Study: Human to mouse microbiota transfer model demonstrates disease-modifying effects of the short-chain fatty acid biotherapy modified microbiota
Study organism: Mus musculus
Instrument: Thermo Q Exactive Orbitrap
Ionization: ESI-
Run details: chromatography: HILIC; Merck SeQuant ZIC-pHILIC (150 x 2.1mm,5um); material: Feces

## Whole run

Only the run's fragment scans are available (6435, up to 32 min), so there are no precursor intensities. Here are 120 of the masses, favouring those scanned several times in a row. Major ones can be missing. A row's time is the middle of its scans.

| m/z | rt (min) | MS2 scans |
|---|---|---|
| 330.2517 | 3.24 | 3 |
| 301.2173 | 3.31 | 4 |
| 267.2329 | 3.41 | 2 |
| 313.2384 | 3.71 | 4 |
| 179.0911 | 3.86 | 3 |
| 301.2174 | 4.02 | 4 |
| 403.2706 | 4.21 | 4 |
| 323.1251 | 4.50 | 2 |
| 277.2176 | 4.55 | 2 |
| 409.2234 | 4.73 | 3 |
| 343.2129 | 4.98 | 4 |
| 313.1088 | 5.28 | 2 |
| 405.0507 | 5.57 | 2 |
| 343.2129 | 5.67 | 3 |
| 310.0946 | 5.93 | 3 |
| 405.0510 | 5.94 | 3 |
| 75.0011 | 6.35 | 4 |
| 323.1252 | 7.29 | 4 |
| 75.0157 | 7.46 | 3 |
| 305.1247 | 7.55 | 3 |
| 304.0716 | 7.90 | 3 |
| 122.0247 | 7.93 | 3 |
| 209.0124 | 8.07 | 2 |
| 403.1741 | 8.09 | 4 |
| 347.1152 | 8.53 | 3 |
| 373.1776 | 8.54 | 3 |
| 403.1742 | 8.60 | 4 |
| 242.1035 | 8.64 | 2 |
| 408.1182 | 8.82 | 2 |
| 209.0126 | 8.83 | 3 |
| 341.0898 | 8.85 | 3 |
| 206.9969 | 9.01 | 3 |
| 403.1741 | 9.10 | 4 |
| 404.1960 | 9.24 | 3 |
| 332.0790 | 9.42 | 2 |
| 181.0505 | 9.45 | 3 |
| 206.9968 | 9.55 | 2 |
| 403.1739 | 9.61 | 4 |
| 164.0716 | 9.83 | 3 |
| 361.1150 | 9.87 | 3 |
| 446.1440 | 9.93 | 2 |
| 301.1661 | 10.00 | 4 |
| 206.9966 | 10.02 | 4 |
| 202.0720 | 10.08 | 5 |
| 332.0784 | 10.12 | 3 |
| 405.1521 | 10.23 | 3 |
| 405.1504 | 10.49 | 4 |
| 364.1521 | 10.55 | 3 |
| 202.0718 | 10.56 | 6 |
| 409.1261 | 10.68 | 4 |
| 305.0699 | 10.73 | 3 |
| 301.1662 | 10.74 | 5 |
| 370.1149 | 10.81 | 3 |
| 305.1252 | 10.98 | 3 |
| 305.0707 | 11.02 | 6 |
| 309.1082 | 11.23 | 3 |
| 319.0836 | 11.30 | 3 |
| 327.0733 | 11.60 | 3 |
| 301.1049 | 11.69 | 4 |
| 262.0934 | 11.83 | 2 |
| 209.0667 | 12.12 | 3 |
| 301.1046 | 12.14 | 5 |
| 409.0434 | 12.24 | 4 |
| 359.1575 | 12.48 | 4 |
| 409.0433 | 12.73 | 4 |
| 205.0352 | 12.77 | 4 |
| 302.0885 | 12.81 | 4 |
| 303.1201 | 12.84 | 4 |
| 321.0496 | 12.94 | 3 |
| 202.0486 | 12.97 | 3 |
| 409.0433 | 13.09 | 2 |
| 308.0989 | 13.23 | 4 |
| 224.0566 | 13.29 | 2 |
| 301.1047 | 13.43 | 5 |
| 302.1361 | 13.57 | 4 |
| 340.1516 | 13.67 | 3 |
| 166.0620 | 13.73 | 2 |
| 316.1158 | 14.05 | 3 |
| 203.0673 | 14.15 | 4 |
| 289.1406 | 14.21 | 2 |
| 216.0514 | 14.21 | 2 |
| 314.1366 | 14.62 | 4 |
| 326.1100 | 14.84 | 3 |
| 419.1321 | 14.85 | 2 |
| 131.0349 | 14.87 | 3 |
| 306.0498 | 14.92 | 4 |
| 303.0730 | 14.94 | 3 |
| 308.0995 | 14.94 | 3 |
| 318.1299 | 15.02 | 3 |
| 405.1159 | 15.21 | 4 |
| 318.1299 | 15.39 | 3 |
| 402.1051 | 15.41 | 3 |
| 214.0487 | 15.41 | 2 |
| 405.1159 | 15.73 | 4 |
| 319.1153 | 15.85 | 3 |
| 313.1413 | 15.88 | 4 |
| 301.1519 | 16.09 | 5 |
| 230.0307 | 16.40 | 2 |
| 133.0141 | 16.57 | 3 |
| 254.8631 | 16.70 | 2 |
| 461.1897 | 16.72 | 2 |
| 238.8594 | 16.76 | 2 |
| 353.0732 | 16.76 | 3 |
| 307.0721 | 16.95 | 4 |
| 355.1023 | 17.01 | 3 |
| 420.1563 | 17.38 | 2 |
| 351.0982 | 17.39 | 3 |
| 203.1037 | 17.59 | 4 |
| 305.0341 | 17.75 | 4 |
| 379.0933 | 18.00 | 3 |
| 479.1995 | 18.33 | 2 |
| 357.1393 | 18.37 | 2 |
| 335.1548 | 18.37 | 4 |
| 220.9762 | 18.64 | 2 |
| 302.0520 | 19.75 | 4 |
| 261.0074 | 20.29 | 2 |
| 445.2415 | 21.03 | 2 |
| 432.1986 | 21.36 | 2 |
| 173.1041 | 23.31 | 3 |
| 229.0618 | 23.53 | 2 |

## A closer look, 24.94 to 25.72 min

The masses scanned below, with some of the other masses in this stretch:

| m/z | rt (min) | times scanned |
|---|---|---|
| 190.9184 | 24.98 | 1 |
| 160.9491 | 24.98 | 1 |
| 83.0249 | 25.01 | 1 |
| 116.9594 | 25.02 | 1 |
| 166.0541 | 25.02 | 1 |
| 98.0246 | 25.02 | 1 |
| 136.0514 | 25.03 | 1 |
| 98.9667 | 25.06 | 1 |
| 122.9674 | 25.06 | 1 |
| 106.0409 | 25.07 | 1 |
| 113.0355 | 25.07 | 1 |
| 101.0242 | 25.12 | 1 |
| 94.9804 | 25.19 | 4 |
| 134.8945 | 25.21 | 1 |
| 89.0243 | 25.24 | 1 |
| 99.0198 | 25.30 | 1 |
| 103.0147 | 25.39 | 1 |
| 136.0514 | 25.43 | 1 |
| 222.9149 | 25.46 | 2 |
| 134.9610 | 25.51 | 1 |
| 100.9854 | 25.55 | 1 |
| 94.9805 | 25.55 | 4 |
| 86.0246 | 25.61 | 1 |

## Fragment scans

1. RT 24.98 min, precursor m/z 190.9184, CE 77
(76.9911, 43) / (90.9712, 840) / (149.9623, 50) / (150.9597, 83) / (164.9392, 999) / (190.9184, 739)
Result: Reads as inorganic or metal-containing ion.

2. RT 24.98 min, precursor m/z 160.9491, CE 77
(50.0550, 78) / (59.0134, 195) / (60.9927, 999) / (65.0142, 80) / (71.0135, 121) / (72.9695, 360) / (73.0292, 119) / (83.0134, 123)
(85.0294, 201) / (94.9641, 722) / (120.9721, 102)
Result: Unassigned.

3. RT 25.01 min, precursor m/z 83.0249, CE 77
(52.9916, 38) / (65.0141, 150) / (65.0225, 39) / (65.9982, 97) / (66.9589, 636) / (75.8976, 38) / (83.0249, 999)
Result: Mass differences fit NH3 to 65.9982, H2O to 65.0141.

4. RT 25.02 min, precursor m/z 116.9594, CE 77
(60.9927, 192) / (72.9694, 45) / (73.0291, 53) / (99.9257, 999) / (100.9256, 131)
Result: Reads as inorganic or metal-containing ion. The spectrum may be mixed.

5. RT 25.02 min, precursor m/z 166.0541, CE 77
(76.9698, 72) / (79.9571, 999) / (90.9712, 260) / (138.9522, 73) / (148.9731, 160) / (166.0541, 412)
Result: C5H12NO3S-; most likely C5H13NO3S as [M-H]-. No structure assigned. Likely class: Organic sulfonic acids and derivatives.
Possible structures for C5H13NO3S [M-H]- (probability): 2-(propylamino)ethanesulfonic acid, CCCNCCS(=O)(=O)O, p=0.11 | 2-(propan-2-ylamino)ethanesulfonic acid, CC(C)NCCS(=O)(=O)O, p=0.04 | not listed, p=0.85
Peak assignments: 166.0541 C5H12NO3S- precursor | 76.9698 CHO2S- loss of C4H11NO

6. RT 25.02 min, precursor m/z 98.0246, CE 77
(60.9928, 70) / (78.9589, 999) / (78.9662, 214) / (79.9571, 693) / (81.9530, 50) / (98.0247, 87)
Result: Tentative composition C4H4NO2-.

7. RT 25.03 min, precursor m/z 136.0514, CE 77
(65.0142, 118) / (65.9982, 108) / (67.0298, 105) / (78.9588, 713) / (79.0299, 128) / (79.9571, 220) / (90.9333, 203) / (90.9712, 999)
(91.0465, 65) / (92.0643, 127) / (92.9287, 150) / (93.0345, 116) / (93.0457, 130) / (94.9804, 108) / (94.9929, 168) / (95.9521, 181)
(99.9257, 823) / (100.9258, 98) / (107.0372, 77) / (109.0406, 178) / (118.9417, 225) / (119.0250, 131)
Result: Tentative composition C6H6N3O-. Some main peaks are unassigned, so the spectrum may be mixed.

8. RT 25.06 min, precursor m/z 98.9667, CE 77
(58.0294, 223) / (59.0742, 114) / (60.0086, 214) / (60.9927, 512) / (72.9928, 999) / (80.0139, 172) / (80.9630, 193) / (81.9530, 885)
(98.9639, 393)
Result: No confident match or formula.

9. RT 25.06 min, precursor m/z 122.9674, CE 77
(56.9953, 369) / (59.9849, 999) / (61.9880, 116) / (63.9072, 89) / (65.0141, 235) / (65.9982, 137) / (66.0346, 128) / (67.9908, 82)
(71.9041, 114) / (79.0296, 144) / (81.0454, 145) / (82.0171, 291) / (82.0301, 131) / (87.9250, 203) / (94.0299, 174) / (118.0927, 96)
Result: Unknown.

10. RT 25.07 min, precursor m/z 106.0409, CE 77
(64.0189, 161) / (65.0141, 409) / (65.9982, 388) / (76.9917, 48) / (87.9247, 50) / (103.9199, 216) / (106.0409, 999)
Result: Tentative composition C5H4N3-.

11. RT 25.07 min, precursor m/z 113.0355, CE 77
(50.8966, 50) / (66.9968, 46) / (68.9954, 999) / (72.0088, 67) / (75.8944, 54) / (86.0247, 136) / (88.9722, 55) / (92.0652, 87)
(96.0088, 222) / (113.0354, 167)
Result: C4H5N2O2-; most likely C4H6N2O2 as [M-H]-. No structure assigned. Some main peaks are unassigned, so the spectrum may be mixed.

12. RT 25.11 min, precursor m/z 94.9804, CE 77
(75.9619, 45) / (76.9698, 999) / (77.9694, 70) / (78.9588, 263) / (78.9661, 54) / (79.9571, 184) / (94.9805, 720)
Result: Reads as inorganic or metal-containing ion.

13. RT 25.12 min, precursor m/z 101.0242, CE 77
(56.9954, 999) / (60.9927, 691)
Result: Ion formula C4H5O3-; adduct and structure open. Some main peaks are unassigned, so the spectrum may be mixed. The spectrum may be mixed.

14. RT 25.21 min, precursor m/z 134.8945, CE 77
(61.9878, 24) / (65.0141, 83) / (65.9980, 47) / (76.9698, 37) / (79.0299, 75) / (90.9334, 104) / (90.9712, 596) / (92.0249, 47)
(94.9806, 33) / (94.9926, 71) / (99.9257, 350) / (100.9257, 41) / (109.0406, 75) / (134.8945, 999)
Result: Reads as inorganic or metal-containing ion. The spectrum may be mixed.

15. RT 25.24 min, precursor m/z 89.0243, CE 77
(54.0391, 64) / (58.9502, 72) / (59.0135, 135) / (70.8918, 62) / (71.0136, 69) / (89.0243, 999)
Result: C3H5O3-; most likely C3H6O3 as [M-H]-. No structure assigned.
Possible structures for C3H6O3 [M-H]- (probability): cyclopropane-1,1,2-triol, OC1CC1(O)O, p=0.28 | 3-hydroxypropionic acid, O=C(O)CCO, p=0.10 | 2-(hydroxymethyl)oxiran-2-ol, OCC1(O)CO1, p=0.09 | Dihydroxyacetone, O=C(CO)CO, p=0.07 | not listed, p=0.46
Peak assignments: 89.0243 C3H5O3- precursor | 71.0136 C3H3O2- loss of H2O | 59.0135 C2H3O2- loss of CH2O

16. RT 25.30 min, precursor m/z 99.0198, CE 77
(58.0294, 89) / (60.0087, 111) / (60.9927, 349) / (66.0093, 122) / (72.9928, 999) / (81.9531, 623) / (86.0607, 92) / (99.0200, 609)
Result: Not annotated. The spectrum may be mixed.

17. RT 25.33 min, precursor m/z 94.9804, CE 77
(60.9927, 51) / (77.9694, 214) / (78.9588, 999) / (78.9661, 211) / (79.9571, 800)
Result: Reads as inorganic or metal-containing ion.

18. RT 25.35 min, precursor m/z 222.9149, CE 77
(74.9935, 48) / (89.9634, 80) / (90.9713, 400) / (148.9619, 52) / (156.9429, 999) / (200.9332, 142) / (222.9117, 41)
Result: Reads as inorganic or metal-containing ion.

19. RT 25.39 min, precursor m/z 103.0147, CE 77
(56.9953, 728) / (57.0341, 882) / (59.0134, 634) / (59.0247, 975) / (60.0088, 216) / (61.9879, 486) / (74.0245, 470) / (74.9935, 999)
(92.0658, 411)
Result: Ion formula C2H3N2O3-; adduct and structure open. Some main peaks are unassigned, so the spectrum may be mixed. The spectrum may be mixed.

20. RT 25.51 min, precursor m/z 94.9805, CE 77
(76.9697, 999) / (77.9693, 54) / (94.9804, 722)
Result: Reads as inorganic or metal-containing ion. A better scan would help confirm this.

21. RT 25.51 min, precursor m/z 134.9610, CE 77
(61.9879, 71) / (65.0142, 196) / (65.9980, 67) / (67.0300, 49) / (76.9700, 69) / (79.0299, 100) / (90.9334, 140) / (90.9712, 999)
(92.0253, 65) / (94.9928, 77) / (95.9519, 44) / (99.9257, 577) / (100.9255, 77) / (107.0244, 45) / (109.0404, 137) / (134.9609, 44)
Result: Mass differences fit CO2 to 90.9712.

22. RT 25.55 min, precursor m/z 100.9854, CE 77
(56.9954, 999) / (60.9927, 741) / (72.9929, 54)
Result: Mass differences fit CO2 to 56.9954.

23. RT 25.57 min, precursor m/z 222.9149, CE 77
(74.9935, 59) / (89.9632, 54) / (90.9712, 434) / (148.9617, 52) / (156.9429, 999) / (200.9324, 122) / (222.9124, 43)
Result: Reads as inorganic or metal-containing ion.

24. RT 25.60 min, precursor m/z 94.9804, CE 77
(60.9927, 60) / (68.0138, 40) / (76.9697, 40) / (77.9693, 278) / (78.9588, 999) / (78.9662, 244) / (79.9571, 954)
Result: Reads as inorganic or metal-containing ion.

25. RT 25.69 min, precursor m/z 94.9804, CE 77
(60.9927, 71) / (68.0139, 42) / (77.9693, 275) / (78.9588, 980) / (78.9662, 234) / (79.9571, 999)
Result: Reads as inorganic or metal-containing ion.

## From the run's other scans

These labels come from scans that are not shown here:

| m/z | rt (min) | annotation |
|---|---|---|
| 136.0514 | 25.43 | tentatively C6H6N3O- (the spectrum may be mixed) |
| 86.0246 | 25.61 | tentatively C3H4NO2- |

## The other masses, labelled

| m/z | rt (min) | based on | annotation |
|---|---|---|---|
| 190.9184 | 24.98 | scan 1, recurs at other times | probably an inorganic or metal-containing ion (perhaps background, or a peak's tail) |
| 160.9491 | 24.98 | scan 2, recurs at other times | unknown (perhaps background, or a peak's tail) |
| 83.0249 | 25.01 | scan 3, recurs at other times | unknown (perhaps background, or a peak's tail) |
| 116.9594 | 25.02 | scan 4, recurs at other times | probably an inorganic or metal-containing ion (perhaps background, or a peak's tail) |
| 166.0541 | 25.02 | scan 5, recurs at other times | probably C5H13NO3S [M-H]- (perhaps background, or a peak's tail) |
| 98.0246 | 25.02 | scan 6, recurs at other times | tentatively C4H4NO2- (perhaps background, or a peak's tail) |
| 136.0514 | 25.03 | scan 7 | tentatively C6H6N3O- (the spectrum may be mixed) |
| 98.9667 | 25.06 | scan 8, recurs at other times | unknown (perhaps background, or a peak's tail) |
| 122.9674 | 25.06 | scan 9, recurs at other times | unknown (perhaps background, or a peak's tail) |
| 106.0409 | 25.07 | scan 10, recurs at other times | tentatively C5H4N3- (perhaps background, or a peak's tail) |
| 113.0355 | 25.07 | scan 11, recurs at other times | probably C4H6N2O2 [M-H]- (the spectrum may be mixed) (perhaps background, or a peak's tail) |
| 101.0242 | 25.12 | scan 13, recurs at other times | probably C4H5O3- (the spectrum may be mixed) (perhaps background, or a peak's tail) |
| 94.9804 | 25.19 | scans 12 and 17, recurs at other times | probably an inorganic or metal-containing ion (perhaps background, or a peak's tail) |
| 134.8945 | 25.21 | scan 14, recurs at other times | probably an inorganic or metal-containing ion (perhaps background, or a peak's tail) |
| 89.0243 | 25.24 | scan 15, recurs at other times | probably C3H6O3 [M-H]- (perhaps background, or a peak's tail) |
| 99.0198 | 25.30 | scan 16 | unknown |
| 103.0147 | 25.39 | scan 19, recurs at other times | probably C2H3N2O3- (the spectrum may be mixed) (perhaps background, or a peak's tail) |
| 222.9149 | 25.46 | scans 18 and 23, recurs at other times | probably an inorganic or metal-containing ion (perhaps background, or a peak's tail) |
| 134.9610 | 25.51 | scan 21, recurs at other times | unknown (perhaps background, or a peak's tail) |
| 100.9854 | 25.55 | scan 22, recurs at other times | unknown (perhaps background, or a peak's tail) |
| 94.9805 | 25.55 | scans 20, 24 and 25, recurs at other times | probably an inorganic or metal-containing ion (perhaps background, or a peak's tail) |